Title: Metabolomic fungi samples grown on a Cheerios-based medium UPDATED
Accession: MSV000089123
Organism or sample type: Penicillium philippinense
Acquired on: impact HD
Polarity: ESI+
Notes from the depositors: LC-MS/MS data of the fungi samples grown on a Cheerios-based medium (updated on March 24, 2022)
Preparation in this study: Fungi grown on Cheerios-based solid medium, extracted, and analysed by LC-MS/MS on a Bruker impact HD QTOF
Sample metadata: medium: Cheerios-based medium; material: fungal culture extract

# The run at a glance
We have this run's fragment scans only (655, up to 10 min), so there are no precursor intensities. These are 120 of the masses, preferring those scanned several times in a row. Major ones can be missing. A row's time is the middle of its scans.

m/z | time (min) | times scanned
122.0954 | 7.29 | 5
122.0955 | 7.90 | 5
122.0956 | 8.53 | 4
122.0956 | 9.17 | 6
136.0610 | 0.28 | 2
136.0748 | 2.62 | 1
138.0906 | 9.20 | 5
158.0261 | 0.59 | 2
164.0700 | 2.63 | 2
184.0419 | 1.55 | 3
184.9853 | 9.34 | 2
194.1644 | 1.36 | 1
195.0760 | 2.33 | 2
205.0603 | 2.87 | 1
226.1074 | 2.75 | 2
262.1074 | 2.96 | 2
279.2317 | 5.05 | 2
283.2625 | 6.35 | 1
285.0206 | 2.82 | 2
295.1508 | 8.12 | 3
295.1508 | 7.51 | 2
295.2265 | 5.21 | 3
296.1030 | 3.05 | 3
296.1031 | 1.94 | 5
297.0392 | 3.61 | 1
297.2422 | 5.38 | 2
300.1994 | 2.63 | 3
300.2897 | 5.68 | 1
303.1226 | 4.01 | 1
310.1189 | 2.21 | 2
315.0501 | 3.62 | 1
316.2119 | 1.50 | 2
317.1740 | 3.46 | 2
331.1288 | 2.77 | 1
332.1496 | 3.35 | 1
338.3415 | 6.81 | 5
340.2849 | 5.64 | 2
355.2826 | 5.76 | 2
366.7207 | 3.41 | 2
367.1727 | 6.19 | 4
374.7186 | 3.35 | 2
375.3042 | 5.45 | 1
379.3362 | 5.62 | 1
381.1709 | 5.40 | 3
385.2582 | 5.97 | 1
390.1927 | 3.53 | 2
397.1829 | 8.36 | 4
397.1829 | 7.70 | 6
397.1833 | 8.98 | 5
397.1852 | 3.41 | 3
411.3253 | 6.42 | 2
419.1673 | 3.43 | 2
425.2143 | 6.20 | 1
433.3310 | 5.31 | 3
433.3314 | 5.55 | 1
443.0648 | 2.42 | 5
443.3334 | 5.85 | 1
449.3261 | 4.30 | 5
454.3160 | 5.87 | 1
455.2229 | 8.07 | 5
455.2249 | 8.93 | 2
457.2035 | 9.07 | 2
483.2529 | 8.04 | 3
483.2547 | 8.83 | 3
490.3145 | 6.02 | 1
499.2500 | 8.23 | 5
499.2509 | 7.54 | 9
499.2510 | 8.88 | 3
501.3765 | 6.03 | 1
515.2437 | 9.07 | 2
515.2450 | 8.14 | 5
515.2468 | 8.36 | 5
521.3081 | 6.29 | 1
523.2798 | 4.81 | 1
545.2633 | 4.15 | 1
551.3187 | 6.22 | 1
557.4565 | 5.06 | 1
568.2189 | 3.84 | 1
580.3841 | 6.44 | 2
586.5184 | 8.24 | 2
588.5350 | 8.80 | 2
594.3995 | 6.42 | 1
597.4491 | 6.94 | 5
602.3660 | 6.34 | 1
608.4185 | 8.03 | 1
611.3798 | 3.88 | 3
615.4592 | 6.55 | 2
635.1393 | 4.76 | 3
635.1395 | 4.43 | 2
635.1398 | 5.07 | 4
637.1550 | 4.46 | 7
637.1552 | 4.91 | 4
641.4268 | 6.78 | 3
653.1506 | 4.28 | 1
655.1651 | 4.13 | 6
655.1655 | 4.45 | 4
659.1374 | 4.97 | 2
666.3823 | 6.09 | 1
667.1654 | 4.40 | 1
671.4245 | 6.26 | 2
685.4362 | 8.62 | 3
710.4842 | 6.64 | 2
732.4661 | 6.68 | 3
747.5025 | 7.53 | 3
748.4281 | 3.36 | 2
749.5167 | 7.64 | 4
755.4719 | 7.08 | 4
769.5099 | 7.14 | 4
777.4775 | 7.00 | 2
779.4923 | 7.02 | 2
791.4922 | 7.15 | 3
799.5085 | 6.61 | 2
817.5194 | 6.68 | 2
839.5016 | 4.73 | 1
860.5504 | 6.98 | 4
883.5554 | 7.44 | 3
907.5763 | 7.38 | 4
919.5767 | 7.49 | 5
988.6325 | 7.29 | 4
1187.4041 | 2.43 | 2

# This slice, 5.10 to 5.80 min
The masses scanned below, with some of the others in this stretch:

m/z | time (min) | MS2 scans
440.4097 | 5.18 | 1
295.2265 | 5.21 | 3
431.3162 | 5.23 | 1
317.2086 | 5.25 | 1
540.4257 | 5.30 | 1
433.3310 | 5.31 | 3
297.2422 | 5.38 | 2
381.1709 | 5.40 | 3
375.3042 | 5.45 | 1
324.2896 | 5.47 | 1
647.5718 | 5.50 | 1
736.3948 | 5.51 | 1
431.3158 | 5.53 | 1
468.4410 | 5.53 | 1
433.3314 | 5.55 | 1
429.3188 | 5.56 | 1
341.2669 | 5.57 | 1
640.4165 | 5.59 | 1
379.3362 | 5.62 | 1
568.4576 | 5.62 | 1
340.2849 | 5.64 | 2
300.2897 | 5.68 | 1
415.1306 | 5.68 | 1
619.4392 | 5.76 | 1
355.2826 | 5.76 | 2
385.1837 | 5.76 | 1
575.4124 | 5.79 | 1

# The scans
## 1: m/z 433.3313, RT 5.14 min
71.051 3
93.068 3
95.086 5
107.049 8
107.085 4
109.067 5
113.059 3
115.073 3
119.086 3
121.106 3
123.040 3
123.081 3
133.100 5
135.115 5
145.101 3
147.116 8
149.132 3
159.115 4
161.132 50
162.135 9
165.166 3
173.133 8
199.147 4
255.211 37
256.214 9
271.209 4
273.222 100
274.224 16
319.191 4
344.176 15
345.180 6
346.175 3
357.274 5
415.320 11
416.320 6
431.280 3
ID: Composition C27H45O4+; not identified further. This scan alone may not settle the call.

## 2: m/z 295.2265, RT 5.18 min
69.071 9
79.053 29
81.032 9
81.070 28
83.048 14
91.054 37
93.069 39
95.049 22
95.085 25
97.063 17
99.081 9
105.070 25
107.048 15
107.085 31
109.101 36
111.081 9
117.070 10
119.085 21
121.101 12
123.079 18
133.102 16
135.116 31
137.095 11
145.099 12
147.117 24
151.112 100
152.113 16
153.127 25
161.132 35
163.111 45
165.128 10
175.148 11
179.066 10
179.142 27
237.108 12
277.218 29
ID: Ion C18H31O3+, likely [M+H]+ of C18H30O3; structure open. Confidence 0.80.
Assigned peaks: 179.142 C12H19O+; 163.111 C11H15O+; 161.132 C12H17+; 153.127 C10H17O+; 151.112 C10H15O+; 147.117 C11H15+; 137.095 C9H13O+; 135.116 C10H15+; 123.079 C8H11O+; 121.101 C9H13+; 119.085 C9H11+; 117.070 C9H9+; 111.081 C7H11O+; 109.101 C8H13+; 107.085 C8H11+; 107.048 C7H7O+; 105.070 C8H9+; 97.063 C6H9O+; 95.085 C7H11+; 95.049 C6H7O+; 93.069 C7H9+; 91.054 C7H7+; 83.048 C5H7O+; 81.070 C6H9+; 81.032 C5H5O+

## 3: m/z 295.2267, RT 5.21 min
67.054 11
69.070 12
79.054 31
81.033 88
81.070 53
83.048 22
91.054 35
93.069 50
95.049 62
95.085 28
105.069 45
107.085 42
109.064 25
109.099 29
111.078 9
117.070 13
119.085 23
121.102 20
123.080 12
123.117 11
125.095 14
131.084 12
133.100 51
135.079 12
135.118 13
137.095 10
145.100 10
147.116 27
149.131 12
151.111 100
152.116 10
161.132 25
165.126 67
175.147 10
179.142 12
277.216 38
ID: Likely the lipid FA 18:3;O (C18H30O3, [M+H]+). Confidence 0.70.
Assigned peaks: 277.216 C18H29O2+ loss of H2O; 179.142 C12H19O+; 175.147 C13H19+; 165.126 C11H17O+; 161.132 C12H17+; 151.111 C10H15O+; 149.131 C11H17+; 147.116 C11H15+; 145.100 C11H13+; 137.095 C9H13O+; 135.079 C9H11O+; 133.100 C10H13+; 131.084 C10H11+; 125.095 C8H13O+; 123.117 C9H15+; 123.080 C8H11O+; 119.085 C9H11+; 117.070 C9H9+; 109.064 C7H9O+; 107.085 C8H11+; 105.069 C8H9+; 95.085 C7H11+; 95.049 C6H7O+; 93.069 C7H9+; 91.054 C7H7+; 83.048 C5H7O+; 81.070 C6H9+; 81.033 C5H5O+; 79.054 C6H7+; 69.070 C5H9+; 67.054 C5H7+

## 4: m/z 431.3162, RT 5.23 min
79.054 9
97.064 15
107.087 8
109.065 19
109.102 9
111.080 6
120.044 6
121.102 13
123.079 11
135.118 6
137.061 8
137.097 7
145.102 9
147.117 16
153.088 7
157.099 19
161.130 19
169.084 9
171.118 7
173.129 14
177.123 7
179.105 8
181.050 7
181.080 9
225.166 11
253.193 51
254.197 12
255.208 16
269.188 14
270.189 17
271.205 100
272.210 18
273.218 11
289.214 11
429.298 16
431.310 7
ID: Composition C27H43O4+; not identified further. Confidence 0.97.
Assigned peaks: 431.310 precursor; 289.214 C19H29O2+; 273.218 C19H29O+; 271.205 C19H27O+; 269.188 C19H25O+; 255.208 C19H27+; 253.193 C19H25+; 169.084 C9H13O3+; 147.117 C11H15+; 111.080 C7H11O+; 97.064 C6H9O+; 79.054 C6H7+

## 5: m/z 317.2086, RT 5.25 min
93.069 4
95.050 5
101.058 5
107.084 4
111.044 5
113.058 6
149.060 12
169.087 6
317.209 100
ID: Comes out with scan 3, and together they fit one molecule, C18H30O3, as [M+H]+ there and [M+Na]+ here. So this ion is probably C18H30NaO3+.

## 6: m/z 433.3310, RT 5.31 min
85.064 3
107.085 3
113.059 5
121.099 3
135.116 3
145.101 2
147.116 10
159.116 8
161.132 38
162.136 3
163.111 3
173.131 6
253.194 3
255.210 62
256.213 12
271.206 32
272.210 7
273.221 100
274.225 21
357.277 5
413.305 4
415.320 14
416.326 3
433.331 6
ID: Composition C27H45O4+; not identified further. Confidence 1.00.
Assigned peaks: 433.331 precursor; 415.320 C27H43O3+ loss of H2O; 357.277 C24H37O2+ loss of C3H8O2; 273.221 C19H29O+; 271.206 C19H27O+; 255.210 C19H27+; 173.131 C13H17+; 161.132 C12H17+; 159.116 C12H15+; 147.116 C11H15+; 113.059 C6H9O2+

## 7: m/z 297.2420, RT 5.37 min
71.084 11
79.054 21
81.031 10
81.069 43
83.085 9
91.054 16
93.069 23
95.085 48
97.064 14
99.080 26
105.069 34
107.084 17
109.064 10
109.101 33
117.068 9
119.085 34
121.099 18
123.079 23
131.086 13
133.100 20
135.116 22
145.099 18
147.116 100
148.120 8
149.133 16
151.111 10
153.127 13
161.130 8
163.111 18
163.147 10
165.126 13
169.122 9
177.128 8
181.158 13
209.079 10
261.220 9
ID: Composition C18H33O3+; not identified further. Confidence 1.00.
Assigned peaks: 261.220 C18H29O+ loss of 2 H2O; 181.158 C12H21O+; 169.122 C10H17O2+; 165.126 C11H17O+; 163.147 C12H19+; 163.111 C11H15O+; 153.127 C10H17O+; 151.111 C10H15O+; 147.116 C11H15+; 145.099 C11H13+; 135.116 C10H15+; 133.100 C10H13+; 123.079 C8H11O+; 119.085 C9H11+; 117.068 C9H9+; 109.101 C8H13+; 109.064 C7H9O+; 107.084 C8H11+; 105.069 C8H9+; 99.080 C6H11O+; 97.064 C6H9O+; 95.085 C7H11+; 93.069 C7H9+; 91.054 C7H7+; 83.085 C6H11+; 81.069 C6H9+; 79.054 C6H7+; 71.084 C5H11+

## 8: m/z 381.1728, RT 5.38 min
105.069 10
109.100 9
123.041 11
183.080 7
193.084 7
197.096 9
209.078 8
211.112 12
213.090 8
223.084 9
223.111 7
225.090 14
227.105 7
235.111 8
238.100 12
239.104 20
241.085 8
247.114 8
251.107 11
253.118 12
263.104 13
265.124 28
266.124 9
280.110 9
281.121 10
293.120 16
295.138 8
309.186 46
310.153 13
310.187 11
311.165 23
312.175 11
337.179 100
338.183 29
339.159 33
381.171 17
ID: Reads as calcium adduct ion (CaC16H34O5Cl+). Confidence 0.66.

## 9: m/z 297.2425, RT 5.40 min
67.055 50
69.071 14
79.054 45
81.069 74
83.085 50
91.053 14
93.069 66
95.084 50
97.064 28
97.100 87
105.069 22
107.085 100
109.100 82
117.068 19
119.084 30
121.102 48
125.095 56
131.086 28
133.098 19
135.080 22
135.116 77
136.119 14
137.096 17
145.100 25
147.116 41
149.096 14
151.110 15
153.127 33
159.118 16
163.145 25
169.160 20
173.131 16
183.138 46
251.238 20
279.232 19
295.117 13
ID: A weak lead: FA 18:2;O, C18H32O3, [M+H]+. Confidence 0.53.
Assigned peaks: 153.127 C10H17O+; 151.110 C10H15O+; 149.096 C10H13O+; 147.116 C11H15+; 145.100 C11H13+; 137.096 C9H13O+; 135.116 C10H15+; 135.080 C9H11O+; 125.095 C8H13O+; 119.084 C9H11+; 109.100 C8H13+; 107.085 C8H11+; 105.069 C8H9+; 97.100 C7H13+; 97.064 C6H9O+; 95.084 C7H11+; 93.069 C7H9+; 83.085 C6H11+; 81.069 C6H9+; 79.054 C6H7+; 67.055 C5H7+

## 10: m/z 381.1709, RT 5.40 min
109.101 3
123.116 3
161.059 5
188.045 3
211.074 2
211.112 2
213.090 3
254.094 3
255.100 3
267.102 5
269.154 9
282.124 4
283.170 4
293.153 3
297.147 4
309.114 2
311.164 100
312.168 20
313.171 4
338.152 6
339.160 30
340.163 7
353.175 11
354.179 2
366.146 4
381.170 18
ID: Ion formula probably C23H25O5+. This scan alone may not settle the call.

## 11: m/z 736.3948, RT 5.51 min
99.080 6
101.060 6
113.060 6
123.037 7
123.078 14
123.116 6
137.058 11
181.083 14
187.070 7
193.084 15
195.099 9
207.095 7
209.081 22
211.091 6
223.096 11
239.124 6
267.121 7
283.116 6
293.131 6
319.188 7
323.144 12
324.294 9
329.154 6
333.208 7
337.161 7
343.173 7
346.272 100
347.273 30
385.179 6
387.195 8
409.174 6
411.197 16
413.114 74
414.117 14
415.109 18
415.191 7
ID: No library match. Formula: undetermined. Low-mass fragments fit 123.116 C9H15+, 101.060 C5H9O2+.

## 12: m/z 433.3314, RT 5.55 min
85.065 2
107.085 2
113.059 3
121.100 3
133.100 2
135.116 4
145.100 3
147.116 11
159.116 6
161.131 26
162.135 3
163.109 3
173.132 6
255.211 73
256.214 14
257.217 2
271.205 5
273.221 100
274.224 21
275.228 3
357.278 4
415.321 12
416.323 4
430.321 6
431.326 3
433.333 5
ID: Tentatively Barbourgenin, CC1C2C(CC3C4CCC5CC(O)CCC5(C)C4CCC32C)OC12CCC(CO)CO2 or a related isomer (C27H44O4, [M+H]+). Confidence 0.50.
Assigned peaks: 415.321 C27H43O3+ loss of H2O; 273.221 C19H29O+; 271.205 C19H27O+; 173.132 C13H17+; 161.131 C12H17+; 159.116 C12H15+; 147.116 C11H15+; 135.116 C10H15+

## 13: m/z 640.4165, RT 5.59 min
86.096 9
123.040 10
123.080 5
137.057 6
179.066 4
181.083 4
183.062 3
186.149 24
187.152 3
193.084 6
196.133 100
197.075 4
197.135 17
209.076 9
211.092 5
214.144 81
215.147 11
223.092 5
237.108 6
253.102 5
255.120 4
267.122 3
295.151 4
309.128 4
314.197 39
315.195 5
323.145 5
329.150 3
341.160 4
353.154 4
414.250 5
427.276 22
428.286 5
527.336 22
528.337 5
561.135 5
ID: [M+H]+ of C33H57N3O9; best candidate, uncertain: Enniatin B, CC(C)C1OC(=O)C(C(C)C)N(C)C(=O)C(C(C)C)OC(=O)C(C(C)C)N(C)C(=O)C(C(C)C)OC(=O)C(C(C)C)N(C)C1=O. Confidence 0.61. Class: Peptidomimetics.
Structure candidates for C33H57N3O9 [M+H]+, most likely first: Enniatin B, CC(C)C1OC(=O)C(C(C)C)N(C)C(=O)C(C(C)C)OC(=O)C(C(C)C)N(C)C(=O)C(C(C)C)OC(=O)C(C(C)C)N(C)C1=O (61%); CCC(C)C1OC(=O)C(C(C)C)NC(=O)C(C(C)C)OC(=O)C(C(C)C)N(C)C(=O)C(C(C)C)OC(=O)C(C(C)C)N(C)C1=O (6%); CCCC1OC(=O)C(C(C)C)N(C)C(=O)C(CCC)OC(=O)C(C(C)C)N(C)C(=O)C(CCC)OC(=O)C(C(C)C)N(C)C1=O (6%); other (27%)
Assigned peaks: 527.336 C32H47O6+; 427.276 C22H39N2O6+; 353.154 C13H25N2O9+; 315.195 C20H27O3+; 314.197 C19H26N2O2+•; 253.102 C8H17N2O7+; 223.092 C7H15N2O6+; 211.092 C6H15N2O6+; 209.076 C6H13N2O6+; 196.133 C11H18NO2+; 193.084 C11H13O3+; 186.149 C10H20NO2+; 123.080 C8H11O+; 86.096 C5H12N+

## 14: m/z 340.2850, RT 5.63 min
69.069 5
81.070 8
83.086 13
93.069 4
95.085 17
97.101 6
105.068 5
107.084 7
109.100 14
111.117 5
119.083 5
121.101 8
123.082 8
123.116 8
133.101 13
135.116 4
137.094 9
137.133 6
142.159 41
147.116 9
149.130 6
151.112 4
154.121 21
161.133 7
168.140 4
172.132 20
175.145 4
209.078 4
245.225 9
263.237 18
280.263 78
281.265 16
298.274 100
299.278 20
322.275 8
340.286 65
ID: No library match. Formula: undetermined. Mass differences fit C2H4O2 to 280.263. Low-mass fragments fit 172.132 C9H18NO2+, 142.159 C9H20N+, 133.101 C10H13+, 123.116 C9H15+, 121.101 C9H13+, 109.100 C8H13+, 107.084 C8H11+, 97.101 C7H13+, 95.085 C7H11+, 83.086 C6H11+, 81.070 C6H9+.

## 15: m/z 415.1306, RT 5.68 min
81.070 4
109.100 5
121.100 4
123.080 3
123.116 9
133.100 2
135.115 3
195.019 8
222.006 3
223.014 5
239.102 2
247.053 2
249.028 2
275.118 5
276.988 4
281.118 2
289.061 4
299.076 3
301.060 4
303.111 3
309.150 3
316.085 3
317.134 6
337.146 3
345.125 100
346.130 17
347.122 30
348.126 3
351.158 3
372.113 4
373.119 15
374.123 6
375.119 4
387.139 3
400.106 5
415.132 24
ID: Ion C23H24ClO5+, likely [M+H]+ of C23H23ClO5; structure open.

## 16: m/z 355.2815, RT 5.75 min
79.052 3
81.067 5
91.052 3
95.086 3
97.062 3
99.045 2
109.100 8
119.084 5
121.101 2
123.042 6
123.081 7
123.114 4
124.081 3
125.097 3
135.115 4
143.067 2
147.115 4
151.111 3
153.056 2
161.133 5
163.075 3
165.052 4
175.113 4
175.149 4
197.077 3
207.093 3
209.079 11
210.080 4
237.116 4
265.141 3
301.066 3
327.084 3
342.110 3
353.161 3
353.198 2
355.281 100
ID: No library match. Formula: undetermined. Low-mass fragments fit 147.115 C11H15+, 123.081 C8H11O+, 109.100 C8H13+.

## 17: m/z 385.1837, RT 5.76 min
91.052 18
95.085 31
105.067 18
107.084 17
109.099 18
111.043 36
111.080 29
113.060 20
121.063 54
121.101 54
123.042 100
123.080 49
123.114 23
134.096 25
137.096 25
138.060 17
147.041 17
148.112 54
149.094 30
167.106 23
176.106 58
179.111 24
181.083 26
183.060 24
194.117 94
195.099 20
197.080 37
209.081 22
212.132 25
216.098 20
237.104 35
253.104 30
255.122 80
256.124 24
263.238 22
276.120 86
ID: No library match. Formula: undetermined. Low-mass fragments fit 137.096 C9H13O+, 134.096 C9H12N+, 121.101 C9H13+, 113.060 C6H9O2+, 107.084 C8H11+, 95.085 C7H11+.

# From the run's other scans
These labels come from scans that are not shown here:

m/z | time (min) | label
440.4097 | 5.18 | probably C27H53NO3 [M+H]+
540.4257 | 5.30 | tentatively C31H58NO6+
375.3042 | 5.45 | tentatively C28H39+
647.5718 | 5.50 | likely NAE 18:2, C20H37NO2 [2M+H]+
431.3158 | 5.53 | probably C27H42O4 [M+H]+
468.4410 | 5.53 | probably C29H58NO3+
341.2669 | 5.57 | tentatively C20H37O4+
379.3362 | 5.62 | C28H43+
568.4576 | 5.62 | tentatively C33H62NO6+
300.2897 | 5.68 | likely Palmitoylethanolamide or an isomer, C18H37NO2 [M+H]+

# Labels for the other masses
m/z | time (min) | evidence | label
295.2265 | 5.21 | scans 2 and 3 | likely FA 18:3;O, C18H30O3 [M+H]+
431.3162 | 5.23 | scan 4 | C27H43O4+
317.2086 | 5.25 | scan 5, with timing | probably [M+Na]+ of the molecule that gives 295.2265 (likely FA 18:3;O)
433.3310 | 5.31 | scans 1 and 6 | probably C27H45O4+
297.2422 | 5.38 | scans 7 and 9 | tentatively FA 18:2;O, C18H32O3 [M+H]+
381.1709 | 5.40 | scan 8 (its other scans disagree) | probably a calcium adduct ion
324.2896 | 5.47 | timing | probably [M+H]+ of the molecule that gives 647.5718 (likely NAE 18:2)
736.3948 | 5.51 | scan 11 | unknown
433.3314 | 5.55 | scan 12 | tentatively Barbourgenin or an isomer, C27H44O4 [M+H]+
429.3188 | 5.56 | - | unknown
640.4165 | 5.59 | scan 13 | tentatively Enniatin B, C33H57N3O9 [M+H]+
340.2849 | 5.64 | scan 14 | unknown
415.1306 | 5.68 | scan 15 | probably C23H23ClO5 [M+H]+
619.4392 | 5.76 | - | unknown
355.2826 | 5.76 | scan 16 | unknown
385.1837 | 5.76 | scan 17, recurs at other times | unknown (perhaps background, or a peak's tail)
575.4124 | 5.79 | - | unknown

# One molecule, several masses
- At 5.21 min, 2 masses probably come from one molecule, likely FA 18:3;O (C18H30O3): 295.2265 [M+H]+ and 317.2086 [M+Na]+.
- At 5.50 min, 2 masses probably come from one molecule, likely NAE 18:2 (C20H37NO2): 647.5718 [2M+H]+ and 324.2896 [M+H]+.